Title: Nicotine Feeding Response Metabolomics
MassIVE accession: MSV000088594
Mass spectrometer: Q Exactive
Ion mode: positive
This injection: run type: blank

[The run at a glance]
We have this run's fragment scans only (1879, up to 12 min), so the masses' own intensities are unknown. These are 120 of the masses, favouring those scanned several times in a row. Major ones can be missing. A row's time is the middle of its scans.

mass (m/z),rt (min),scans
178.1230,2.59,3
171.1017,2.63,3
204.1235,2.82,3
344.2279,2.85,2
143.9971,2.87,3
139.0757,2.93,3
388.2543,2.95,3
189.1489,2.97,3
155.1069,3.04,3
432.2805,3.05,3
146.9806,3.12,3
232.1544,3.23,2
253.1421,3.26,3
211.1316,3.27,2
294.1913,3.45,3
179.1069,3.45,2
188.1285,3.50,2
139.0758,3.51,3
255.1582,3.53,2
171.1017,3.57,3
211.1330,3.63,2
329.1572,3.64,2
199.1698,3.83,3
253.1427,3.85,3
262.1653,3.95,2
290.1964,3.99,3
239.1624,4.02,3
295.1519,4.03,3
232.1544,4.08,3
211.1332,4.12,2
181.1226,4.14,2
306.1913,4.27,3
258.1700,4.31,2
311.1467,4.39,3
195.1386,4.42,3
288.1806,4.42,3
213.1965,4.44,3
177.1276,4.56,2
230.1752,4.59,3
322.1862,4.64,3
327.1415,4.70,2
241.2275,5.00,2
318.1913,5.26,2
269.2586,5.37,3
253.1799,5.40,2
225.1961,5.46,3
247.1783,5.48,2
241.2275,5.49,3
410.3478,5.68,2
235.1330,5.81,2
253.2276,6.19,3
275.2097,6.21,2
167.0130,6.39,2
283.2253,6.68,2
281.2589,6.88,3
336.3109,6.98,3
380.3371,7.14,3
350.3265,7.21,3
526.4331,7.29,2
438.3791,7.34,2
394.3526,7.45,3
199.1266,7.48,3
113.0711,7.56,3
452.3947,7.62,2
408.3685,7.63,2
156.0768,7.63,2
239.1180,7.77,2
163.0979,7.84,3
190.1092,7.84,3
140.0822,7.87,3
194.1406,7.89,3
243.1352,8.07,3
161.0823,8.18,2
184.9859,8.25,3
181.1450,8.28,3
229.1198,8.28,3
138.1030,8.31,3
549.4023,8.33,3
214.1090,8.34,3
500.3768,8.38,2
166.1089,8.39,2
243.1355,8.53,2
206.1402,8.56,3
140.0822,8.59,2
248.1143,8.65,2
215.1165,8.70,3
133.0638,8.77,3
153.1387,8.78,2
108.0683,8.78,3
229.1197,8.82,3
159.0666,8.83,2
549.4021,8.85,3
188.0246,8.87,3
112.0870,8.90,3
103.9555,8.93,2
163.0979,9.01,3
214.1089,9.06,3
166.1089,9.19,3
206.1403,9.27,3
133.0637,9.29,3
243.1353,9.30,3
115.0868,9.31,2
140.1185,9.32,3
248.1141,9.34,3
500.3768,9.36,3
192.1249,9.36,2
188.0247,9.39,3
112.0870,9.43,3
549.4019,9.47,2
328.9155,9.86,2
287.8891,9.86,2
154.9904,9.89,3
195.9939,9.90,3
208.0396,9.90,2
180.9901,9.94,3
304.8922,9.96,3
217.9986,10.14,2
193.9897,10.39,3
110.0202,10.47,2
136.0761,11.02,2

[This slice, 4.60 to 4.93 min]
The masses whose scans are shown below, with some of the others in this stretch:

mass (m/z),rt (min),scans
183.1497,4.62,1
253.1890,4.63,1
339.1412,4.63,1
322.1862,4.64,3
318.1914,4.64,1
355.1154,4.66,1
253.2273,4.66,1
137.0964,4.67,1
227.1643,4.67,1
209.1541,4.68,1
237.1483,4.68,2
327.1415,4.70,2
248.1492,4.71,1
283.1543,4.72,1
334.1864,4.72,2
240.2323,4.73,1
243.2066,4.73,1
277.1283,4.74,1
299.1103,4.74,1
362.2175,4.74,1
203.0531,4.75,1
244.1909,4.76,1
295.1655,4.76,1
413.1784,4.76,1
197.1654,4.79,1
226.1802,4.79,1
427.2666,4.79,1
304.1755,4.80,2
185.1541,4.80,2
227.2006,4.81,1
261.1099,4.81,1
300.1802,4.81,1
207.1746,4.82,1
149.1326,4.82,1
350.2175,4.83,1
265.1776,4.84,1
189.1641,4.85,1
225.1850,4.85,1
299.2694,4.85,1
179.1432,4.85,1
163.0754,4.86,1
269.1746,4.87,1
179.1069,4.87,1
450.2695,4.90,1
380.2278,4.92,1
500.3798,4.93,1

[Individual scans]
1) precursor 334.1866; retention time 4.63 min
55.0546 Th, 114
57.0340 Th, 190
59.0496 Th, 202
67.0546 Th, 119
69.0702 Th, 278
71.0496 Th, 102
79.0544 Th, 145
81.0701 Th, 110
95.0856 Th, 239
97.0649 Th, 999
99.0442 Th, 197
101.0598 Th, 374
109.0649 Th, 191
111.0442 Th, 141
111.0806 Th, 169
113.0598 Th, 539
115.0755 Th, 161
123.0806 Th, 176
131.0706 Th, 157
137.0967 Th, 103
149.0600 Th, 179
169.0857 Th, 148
Likely formula C15H24O7 ([M+NH4]+, ion C15H28NO7+). Confidence 0.91.
Structure candidates for C15H24O7 [M+NH4]+, most likely first:
CC1(C)OCC(C2OC(C)(C)OC2C2OC(C)(C)OC2=O)O1 (11%)
not listed (89%)
Annotated peaks:
169.0857 = C9H13O3+
149.0600 = C9H9O2+
137.0967 = C9H13O+
131.0706 = C6H11O3+
115.0755 = C6H11O2+
113.0598 = C6H9O2+
111.0806 = C7H11O+
111.0442 = C6H7O2+
109.0649 = C7H9O+
101.0598 = C5H9O2+
99.0442 = C5H7O2+
97.0649 = C6H9O+
95.0856 = C7H11+
81.0701 = C6H9+
79.0544 = C6H7+
71.0496 = C4H7O+
69.0702 = C5H9+
67.0546 = C5H7+
59.0496 = C3H7O+
57.0340 = C3H5O+
55.0546 = C4H7+

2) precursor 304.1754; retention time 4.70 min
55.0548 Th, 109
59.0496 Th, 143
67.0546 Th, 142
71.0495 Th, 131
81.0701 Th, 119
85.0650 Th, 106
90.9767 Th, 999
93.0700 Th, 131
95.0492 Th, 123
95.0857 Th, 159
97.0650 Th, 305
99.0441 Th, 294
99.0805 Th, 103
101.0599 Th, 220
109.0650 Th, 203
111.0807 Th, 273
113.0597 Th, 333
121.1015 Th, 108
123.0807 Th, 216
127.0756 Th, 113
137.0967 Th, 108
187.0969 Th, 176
Ion formula probably C14H26NO6+. This scan alone may not settle the call. Confidence 0.85.
Annotated peaks:
187.0969 = C9H15O4+
137.0967 = C9H13O+
127.0756 = C7H11O2+
121.1015 = C9H13+
113.0597 = C6H9O2+
111.0807 = C7H11O+
109.0650 = C7H9O+
101.0599 = C5H9O2+
99.0805 = C6H11O+
99.0441 = C5H7O2+
97.0650 = C6H9O+
95.0857 = C7H11+
95.0492 = C6H7O+
93.0700 = C7H9+
85.0650 = C5H9O+
81.0701 = C6H9+
71.0495 = C4H7O+
67.0546 = C5H7+
59.0496 = C3H7O+
55.0548 = C4H7+

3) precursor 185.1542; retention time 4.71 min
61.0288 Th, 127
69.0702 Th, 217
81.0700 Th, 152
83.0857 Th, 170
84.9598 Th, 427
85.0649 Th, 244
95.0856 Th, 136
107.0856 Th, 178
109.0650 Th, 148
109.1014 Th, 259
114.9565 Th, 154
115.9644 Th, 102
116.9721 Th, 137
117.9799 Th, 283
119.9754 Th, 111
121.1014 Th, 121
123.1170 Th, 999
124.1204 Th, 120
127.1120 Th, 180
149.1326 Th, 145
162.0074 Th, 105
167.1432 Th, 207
Likely formula C11H20O2 ([M+H]+, ion C11H21O2+). Confidence 0.90.
Annotated peaks:
167.1432 = C11H19O+
149.1326 = C11H17+
127.1120 = C8H15O+
123.1170 = C9H15+
121.1014 = C9H13+
109.1014 = C8H13+
107.0856 = C8H11+
95.0856 = C7H11+
85.0649 = C5H9O+
83.0857 = C6H11+
81.0700 = C6H9+
69.0702 = C5H9+
61.0288 = C2H5O2+

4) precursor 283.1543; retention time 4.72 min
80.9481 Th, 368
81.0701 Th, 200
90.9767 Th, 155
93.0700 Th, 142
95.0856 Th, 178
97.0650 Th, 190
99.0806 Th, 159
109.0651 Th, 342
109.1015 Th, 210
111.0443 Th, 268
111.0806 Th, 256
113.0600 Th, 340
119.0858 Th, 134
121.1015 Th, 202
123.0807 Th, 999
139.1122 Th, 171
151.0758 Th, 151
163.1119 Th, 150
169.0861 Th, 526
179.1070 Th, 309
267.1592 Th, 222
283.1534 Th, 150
Likely formula C15H22O5 ([M+H]+, ion C15H23O5+). Confidence 0.91.
Structure candidates for C15H22O5 [M+H]+, most likely first:
artemisinin, CC1CCC2C(C)C(=O)OC3OC4(C)CCC1C32OO4 (29%)
CC1CCC23OOC(C)(O2)C2OC3(C1)C(C)C(=O)C2C (6%)
CC(C=CC1(O)C2(C)COC1(C)CC(O)C2)=CC(=O)O (5%)
not listed (60%)
Annotated peaks:
283.1534 = C15H23O5+ precursor
179.1070 = C11H15O2+
169.0861 = C9H13O3+
163.1119 = C11H15O+
151.0758 = C9H11O2+
139.1122 = C9H15O+
121.1015 = C9H13+
119.0858 = C9H11+
113.0600 = C6H9O2+
111.0806 = C7H11O+
111.0443 = C6H7O2+
109.1015 = C8H13+
109.0651 = C7H9O+
99.0806 = C6H11O+
97.0650 = C6H9O+
95.0856 = C7H11+
93.0700 = C7H9+
81.0701 = C6H9+

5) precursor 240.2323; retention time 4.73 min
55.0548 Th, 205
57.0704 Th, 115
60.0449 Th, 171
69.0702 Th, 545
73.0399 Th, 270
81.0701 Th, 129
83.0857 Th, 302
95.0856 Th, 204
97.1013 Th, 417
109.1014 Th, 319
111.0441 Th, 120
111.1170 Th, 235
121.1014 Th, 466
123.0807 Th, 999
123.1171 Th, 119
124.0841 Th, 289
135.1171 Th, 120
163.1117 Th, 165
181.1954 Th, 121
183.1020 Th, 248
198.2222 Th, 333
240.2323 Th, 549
Ion formula probably C15H30NO+. Confidence 0.82.
Annotated peaks:
240.2323 = C15H30NO+ precursor
198.2222 = C13H28N+
181.1954 = C13H25+
123.1171 = C9H15+
121.1014 = C9H13+
111.1170 = C8H15+
109.1014 = C8H13+
97.1013 = C7H13+
95.0856 = C7H11+
83.0857 = C6H11+
81.0701 = C6H9+
69.0702 = C5H9+
60.0449 = C2H6NO+
57.0704 = C4H9+
55.0548 = C4H7+

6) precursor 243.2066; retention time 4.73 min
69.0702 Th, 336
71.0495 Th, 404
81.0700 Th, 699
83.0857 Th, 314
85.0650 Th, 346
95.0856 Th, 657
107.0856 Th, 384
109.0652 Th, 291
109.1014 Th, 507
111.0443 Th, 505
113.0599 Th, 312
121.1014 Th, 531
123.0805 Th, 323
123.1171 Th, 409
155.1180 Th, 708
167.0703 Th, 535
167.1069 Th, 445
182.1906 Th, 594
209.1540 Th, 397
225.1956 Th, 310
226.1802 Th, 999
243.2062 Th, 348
Ion formula probably C13H27N2O2+. This ion alone may not settle the call. Confidence 0.81.
Annotated peaks:
243.2062 = C13H27N2O2+ precursor
226.1802 = C13H24NO2+
225.1956 = C13H25N2O+
182.1906 = C12H24N+
155.1180 = C8H15N2O+
123.1171 = C9H15+
121.1014 = C9H13+
113.0599 = C6H9O2+
111.0443 = C6H7O2+
109.1014 = C8H13+
109.0652 = C7H9O+
107.0856 = C8H11+
95.0856 = C7H11+
85.0650 = C5H9O+
83.0857 = C6H11+
81.0700 = C6H9+
71.0495 = C4H7O+
69.0702 = C5H9+

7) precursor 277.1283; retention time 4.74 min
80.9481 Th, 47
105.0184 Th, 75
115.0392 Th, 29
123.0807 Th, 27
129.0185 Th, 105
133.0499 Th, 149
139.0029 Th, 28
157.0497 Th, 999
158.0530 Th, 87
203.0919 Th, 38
[M+H]+, C12H20O7, O(CC)C(=O)CC(O)(CC(=O)OCC)C(=O)OCC, Triethyl citrate [level 2]. Belongs to Organic acids and derivatives > Carboxylic acids and derivatives.
Annotated peaks:
203.0919 = C9H15O5+
157.0497 = C7H9O4+
133.0499 = C5H9O4+
129.0185 = C5H5O4+
115.0392 = C5H7O3+
105.0184 = C3H5O4+

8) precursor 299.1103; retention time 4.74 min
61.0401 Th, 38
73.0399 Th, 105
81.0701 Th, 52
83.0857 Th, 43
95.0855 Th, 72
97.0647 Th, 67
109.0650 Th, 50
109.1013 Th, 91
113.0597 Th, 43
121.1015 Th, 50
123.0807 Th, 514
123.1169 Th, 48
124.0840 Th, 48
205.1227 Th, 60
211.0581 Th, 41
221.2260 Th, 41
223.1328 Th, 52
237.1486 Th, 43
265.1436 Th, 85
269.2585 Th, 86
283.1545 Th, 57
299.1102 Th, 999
Comes out with scan 7, and the two masses fit one molecule, C12H20O7, as [M+H]+ there and [M+Na]+ here. Likely Triethyl citrate, CCOC(=O)CC(O)(CC(=O)OCC)C(=O)OCC (C12H20O7, [M+Na]+). Confidence 0.83. Class: Carboxylic acids and derivatives. This ion alone may not settle the call.
Annotated peaks:
299.1102 = C12H20NaO7+ precursor
211.0581 = C8H12NaO5+
123.1169 = C9H15+
121.1015 = C9H13+
113.0597 = C6H9O2+
109.1013 = C8H13+
109.0650 = C7H9O+
97.0647 = C6H9O+
95.0855 = C7H11+
83.0857 = C6H11+
81.0701 = C6H9+

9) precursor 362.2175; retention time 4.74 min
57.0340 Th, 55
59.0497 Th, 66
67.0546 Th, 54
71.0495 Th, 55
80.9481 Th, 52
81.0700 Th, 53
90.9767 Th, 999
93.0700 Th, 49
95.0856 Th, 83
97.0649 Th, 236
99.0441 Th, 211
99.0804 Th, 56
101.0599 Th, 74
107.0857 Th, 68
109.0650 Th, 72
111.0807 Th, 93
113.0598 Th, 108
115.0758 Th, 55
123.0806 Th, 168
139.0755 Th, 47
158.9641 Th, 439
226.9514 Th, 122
Ion formula probably C17H32NO7+. This scan alone may not settle the call. Much of the strong signal is not assigned to this ion.

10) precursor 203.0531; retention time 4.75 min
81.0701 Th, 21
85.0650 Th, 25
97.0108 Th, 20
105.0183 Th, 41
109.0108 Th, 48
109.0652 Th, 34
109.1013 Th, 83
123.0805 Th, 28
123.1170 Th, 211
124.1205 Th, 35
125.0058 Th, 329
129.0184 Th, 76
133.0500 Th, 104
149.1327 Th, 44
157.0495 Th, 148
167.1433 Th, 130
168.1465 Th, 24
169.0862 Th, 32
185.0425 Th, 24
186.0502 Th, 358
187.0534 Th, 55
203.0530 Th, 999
Likely Diphenylsulfoxide, [O-][S+](c1ccccc1)c1ccccc1 (C12H10OS, [M+H]+).

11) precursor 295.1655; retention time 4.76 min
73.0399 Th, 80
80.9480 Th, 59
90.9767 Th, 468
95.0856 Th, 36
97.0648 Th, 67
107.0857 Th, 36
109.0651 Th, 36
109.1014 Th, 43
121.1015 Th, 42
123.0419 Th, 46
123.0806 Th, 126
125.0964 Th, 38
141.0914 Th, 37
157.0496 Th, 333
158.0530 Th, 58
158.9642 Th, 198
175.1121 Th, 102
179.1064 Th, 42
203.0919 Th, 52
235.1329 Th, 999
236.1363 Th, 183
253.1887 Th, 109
Small ions: 157.0496 C7H9O4+, 97.0648 C6H9O+, 73.0399 C2H5N2O+.

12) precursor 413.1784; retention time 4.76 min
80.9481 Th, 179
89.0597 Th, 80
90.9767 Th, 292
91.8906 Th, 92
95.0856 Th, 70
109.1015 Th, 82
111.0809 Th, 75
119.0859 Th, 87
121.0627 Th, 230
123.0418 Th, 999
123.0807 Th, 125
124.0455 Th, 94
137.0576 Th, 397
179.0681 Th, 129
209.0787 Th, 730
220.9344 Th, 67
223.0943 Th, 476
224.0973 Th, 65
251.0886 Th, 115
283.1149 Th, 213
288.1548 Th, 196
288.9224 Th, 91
Ion formula probably C18H30NaO9+. Confidence 0.66.
Annotated peaks:
283.1149 = C12H20NaO6+
251.0886 = C11H16NaO5+
223.0943 = C10H16NaO4+
209.0787 = C9H14NaO4+
179.0681 = C8H12NaO3+
137.0576 = C6H10NaO2+
123.0418 = C5H8NaO2+
121.0627 = C6H10NaO+
119.0859 = C9H11+
111.0809 = C7H11O+
109.1015 = C8H13+
95.0856 = C7H11+
89.0597 = C4H9O2+

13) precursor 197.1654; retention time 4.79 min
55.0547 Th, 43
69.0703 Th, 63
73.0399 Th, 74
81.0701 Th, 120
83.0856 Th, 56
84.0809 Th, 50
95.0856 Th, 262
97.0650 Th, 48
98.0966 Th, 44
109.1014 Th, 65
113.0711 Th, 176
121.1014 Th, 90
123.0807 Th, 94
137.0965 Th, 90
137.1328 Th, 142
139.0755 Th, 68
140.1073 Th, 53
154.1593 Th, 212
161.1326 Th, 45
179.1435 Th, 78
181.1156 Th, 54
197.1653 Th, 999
Ion formula probably C11H21N2O+. This spectrum alone may not be enough to confirm it. Confidence 0.83.
Annotated peaks:
197.1653 = C11H21N2O+ precursor
154.1593 = C10H20N+
140.1073 = C8H14NO+
137.1328 = C10H17+
137.0965 = C9H13O+
121.1014 = C9H13+
113.0711 = C5H9N2O+
109.1014 = C8H13+
98.0966 = C6H12N+
97.0650 = C6H9O+
95.0856 = C7H11+
84.0809 = C5H10N+
83.0856 = C6H11+
81.0701 = C6H9+
73.0399 = C2H5N2O+
69.0703 = C5H9+
55.0547 = C4H7+

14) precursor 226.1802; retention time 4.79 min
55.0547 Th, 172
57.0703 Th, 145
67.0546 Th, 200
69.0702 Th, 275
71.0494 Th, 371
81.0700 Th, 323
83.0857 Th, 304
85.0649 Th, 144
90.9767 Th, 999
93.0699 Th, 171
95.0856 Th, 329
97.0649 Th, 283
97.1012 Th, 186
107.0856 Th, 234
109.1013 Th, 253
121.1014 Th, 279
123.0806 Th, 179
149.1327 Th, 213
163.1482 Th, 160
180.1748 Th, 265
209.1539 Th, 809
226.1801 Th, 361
Ion formula probably C13H24NO2+. Confidence 0.88.
Annotated peaks:
226.1801 = C13H24NO2+ precursor
209.1539 = C13H21O2+
180.1748 = C12H22N+
163.1482 = C12H19+
149.1327 = C11H17+
121.1014 = C9H13+
109.1013 = C8H13+
107.0856 = C8H11+
97.1012 = C7H13+
97.0649 = C6H9O+
95.0856 = C7H11+
93.0699 = C7H9+
85.0649 = C5H9O+
83.0857 = C6H11+
81.0700 = C6H9+
71.0494 = C4H7O+
69.0702 = C5H9+
67.0546 = C5H7+
57.0703 = C4H9+
55.0547 = C4H7+

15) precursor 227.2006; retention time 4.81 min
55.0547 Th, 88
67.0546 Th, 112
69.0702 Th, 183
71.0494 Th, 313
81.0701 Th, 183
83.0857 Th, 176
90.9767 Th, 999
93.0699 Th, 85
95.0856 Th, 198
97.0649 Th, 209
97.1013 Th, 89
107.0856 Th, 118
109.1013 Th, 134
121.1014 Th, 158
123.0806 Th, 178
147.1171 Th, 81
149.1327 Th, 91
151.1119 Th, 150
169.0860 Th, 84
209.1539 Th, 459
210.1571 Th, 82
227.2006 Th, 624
Likely formula C14H26O2 ([M+H]+, ion C14H27O2+). Confidence 0.95.
Annotated peaks:
227.2006 = C14H27O2+ precursor
149.1327 = C11H17+
147.1171 = C11H15+
121.1014 = C9H13+
109.1013 = C8H13+
107.0856 = C8H11+
97.1013 = C7H13+
97.0649 = C6H9O+
95.0856 = C7H11+
93.0699 = C7H9+
83.0857 = C6H11+
81.0701 = C6H9+
71.0494 = C4H7O+
69.0702 = C5H9+
67.0546 = C5H7+
55.0547 = C4H7+

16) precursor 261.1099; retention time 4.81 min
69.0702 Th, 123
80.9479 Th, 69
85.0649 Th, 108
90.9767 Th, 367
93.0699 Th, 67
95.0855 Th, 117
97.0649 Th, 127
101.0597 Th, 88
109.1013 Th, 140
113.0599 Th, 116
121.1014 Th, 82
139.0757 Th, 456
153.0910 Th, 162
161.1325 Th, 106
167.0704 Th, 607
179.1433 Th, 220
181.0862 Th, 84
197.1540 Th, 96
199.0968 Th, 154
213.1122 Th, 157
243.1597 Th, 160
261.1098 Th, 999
Small ions: 161.1325 C12H17+, 139.0757 C8H11O2+, 121.1014 C9H13+, 113.0599 C6H9O2+, 109.1013 C8H13+, 101.0597 C5H9O2+, 97.0649 C6H9O+, 95.0855 C7H11+, 93.0699 C7H9+, 85.0649 C5H9O+, 69.0702 C5H9+.

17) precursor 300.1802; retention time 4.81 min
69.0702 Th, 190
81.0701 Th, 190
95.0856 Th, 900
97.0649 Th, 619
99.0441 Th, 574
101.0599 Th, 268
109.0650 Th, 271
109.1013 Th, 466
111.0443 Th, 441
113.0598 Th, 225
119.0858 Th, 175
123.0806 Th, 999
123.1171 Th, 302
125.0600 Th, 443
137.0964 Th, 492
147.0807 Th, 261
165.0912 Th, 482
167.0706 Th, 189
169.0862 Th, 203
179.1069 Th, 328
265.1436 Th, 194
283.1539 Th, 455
Composition C15H26NO5+; not identified further. Confidence 0.97.
Annotated peaks:
283.1539 = C15H23O5+
265.1436 = C15H21O4+
179.1069 = C11H15O2+
169.0862 = C9H13O3+
167.0706 = C9H11O3+
165.0912 = C10H13O2+
147.0807 = C10H11O+
137.0964 = C9H13O+
125.0600 = C7H9O2+
123.1171 = C9H15+
119.0858 = C9H11+
113.0598 = C6H9O2+
111.0443 = C6H7O2+
109.1013 = C8H13+
109.0650 = C7H9O+
101.0599 = C5H9O2+
99.0441 = C5H7O2+
97.0649 = C6H9O+
95.0856 = C7H11+
81.0701 = C6H9+
69.0702 = C5H9+

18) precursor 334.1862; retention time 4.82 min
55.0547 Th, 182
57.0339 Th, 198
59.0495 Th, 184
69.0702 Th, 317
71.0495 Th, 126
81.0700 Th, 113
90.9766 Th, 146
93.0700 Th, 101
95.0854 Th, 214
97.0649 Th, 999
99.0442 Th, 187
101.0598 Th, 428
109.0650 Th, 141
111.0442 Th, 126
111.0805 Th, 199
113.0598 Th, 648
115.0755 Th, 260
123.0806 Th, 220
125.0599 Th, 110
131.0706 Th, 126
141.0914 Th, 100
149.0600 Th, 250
Likely formula C15H24O7 ([M+NH4]+, ion C15H28NO7+). Confidence 0.90.
Structure candidates for C15H24O7 [M+NH4]+, most likely first:
CC1(C)OCC(C2OC(C)(C)OC2C2OC(C)(C)OC2=O)O1 (11%)
not listed (89%)
Annotated peaks:
149.0600 = C9H9O2+
141.0914 = C8H13O2+
131.0706 = C6H11O3+
125.0599 = C7H9O2+
115.0755 = C6H11O2+
113.0598 = C6H9O2+
111.0805 = C7H11O+
111.0442 = C6H7O2+
109.0650 = C7H9O+
101.0598 = C5H9O2+
99.0442 = C5H7O2+
97.0649 = C6H9O+
95.0854 = C7H11+
93.0700 = C7H9+
81.0700 = C6H9+
71.0495 = C4H7O+
69.0702 = C5H9+
59.0495 = C3H7O+
57.0339 = C3H5O+
55.0547 = C4H7+

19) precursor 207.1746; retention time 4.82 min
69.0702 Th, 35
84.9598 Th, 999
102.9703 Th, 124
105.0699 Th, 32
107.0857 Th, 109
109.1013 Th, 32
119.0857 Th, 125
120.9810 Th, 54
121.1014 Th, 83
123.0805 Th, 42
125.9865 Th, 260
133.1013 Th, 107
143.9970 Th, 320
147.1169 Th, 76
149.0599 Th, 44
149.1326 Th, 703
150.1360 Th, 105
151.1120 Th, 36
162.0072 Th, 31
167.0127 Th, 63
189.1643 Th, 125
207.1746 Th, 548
Composition C14H23O+; not identified further.

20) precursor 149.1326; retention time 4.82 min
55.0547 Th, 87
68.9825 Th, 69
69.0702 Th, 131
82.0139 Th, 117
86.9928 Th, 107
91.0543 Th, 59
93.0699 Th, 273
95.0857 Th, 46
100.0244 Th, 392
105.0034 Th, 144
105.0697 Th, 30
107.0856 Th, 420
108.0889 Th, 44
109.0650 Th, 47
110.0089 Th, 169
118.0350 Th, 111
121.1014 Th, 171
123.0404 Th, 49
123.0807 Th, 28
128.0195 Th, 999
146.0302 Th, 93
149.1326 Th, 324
Appears at about the same time as scan 3, and the two masses fit one molecule, C11H20O2, as [M+H]+ there and [M+H-2H2O]+ here. So this ion is probably C11H17+.

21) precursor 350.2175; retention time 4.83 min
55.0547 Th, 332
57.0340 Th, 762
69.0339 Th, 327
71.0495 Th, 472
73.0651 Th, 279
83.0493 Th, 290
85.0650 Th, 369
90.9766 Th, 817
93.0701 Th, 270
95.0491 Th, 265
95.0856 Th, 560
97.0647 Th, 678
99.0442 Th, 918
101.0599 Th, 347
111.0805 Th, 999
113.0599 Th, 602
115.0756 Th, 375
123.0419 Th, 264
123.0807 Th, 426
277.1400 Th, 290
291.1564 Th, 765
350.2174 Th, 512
Likely formula C16H28O7 ([M+NH4]+, ion C16H32NO7+). Confidence 0.90.
Annotated peaks:
350.2174 = C16H32NO7+ precursor
115.0756 = C6H11O2+
113.0599 = C6H9O2+
111.0805 = C7H11O+
101.0599 = C5H9O2+
99.0442 = C5H7O2+
97.0647 = C6H9O+
95.0856 = C7H11+
95.0491 = C6H7O+
93.0701 = C7H9+
85.0650 = C5H9O+
83.0493 = C5H7O+
73.0651 = C4H9O+
71.0495 = C4H7O+
69.0339 = C4H5O+
57.0340 = C3H5O+
55.0547 = C4H7+

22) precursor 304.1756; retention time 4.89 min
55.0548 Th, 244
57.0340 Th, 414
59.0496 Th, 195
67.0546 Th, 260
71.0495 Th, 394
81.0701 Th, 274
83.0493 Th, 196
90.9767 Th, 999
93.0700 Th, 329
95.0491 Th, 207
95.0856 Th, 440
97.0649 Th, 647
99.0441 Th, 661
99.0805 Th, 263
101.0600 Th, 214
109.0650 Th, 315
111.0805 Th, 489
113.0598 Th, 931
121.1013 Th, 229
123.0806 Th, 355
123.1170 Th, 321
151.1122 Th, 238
Ion formula probably C14H26NO6+. Confidence 0.70.
Annotated peaks:
151.1122 = C10H15O+
123.1170 = C9H15+
121.1013 = C9H13+
113.0598 = C6H9O2+
111.0805 = C7H11O+
109.0650 = C7H9O+
101.0600 = C5H9O2+
99.0805 = C6H11O+
99.0441 = C5H7O2+
97.0649 = C6H9O+
95.0856 = C7H11+
95.0491 = C6H7O+
93.0700 = C7H9+
83.0493 = C5H7O+
81.0701 = C6H9+
71.0495 = C4H7O+
67.0546 = C5H7+
59.0496 = C3H7O+
57.0340 = C3H5O+
55.0548 = C4H7+

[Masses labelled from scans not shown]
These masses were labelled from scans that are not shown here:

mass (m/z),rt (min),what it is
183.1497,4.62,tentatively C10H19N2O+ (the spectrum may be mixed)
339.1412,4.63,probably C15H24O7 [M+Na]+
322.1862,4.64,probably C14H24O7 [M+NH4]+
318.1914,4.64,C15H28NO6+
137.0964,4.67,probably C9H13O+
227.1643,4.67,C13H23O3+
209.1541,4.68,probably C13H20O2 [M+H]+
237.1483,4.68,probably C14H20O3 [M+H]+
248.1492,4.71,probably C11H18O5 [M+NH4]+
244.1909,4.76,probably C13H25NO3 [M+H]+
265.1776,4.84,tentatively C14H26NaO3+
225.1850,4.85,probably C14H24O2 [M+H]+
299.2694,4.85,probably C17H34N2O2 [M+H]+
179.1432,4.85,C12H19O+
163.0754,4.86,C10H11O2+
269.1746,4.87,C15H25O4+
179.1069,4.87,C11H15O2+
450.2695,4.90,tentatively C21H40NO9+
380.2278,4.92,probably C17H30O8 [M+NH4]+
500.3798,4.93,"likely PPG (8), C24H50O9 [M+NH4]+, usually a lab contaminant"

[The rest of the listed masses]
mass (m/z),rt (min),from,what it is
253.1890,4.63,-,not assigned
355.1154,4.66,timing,probably [M+K]+ of the molecule that gives 334.1864 (C15H24O7)
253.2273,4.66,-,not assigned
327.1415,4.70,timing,probably [M+Na]+ of the molecule that gives 322.1862 (C14H24O7)
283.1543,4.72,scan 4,probably C15H22O5 [M+H]+
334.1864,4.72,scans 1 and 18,probably C15H24O7 [M+NH4]+
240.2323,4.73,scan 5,tentatively C15H30NO+
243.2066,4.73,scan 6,tentatively C13H27N2O2+
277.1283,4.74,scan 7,"putatively Triethyl citrate, C12H20O7 [M+H]+, usually a lab contaminant"
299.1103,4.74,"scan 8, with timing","probably [M+Na]+ of the molecule that gives 277.1283 (putatively Triethyl citrate), usually a lab contaminant"
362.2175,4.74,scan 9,tentatively C17H32NO7+ (the spectrum may be mixed)
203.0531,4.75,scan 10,"likely Diphenylsulfoxide, C12H10OS [M+H]+, usually a lab contaminant"
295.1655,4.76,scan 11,not assigned
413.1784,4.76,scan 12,tentatively C18H30NaO9+
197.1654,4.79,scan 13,tentatively C11H21N2O+
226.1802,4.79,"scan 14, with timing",probably [M+H-H2O]+ of the molecule that gives 244.1909 (C13H25NO3)
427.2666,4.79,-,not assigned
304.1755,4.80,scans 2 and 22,tentatively C14H26NO6+
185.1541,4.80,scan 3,probably C11H20O2 [M+H]+
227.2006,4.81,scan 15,probably C14H26O2 [M+H]+
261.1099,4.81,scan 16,not assigned
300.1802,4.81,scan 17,C15H26NO5+
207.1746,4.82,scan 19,probably C14H23O+
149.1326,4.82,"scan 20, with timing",probably [M+H-2H2O]+ of the molecule that gives 185.1541 (C11H20O2)
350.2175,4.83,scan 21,probably C16H28O7 [M+NH4]+
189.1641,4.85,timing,probably [M+H-2H2O]+ of the molecule that gives 225.1850 (C14H24O2)

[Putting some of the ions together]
- At 4.64 min, 2 masses probably come from one molecule, C14H24O7: 322.1862 [M+NH4]+ and 327.1415 [M+Na]+.
- At 4.72 min, 2 masses probably come from one molecule, C15H24O7: 334.1864 [M+NH4]+ and 355.1154 [M+K]+.
- At 4.74 min, 2 masses probably come from one molecule, putatively Triethyl citrate (C12H20O7), usually a lab contaminant: 277.1283 [M+H]+ and 299.1103 [M+Na]+.
- At 4.76 min, 2 masses probably come from one molecule, C13H25NO3: 244.1909 [M+H]+ and 226.1802 [M+H-H2O]+.
- At 4.80 min, 2 masses probably come from one molecule, C11H20O2: 185.1541 [M+H]+ and 149.1326 [M+H-2H2O]+.
- At 4.85 min, 2 masses probably come from one molecule, C14H24O2: 225.1850 [M+H]+ and 189.1641 [M+H-2H2O]+.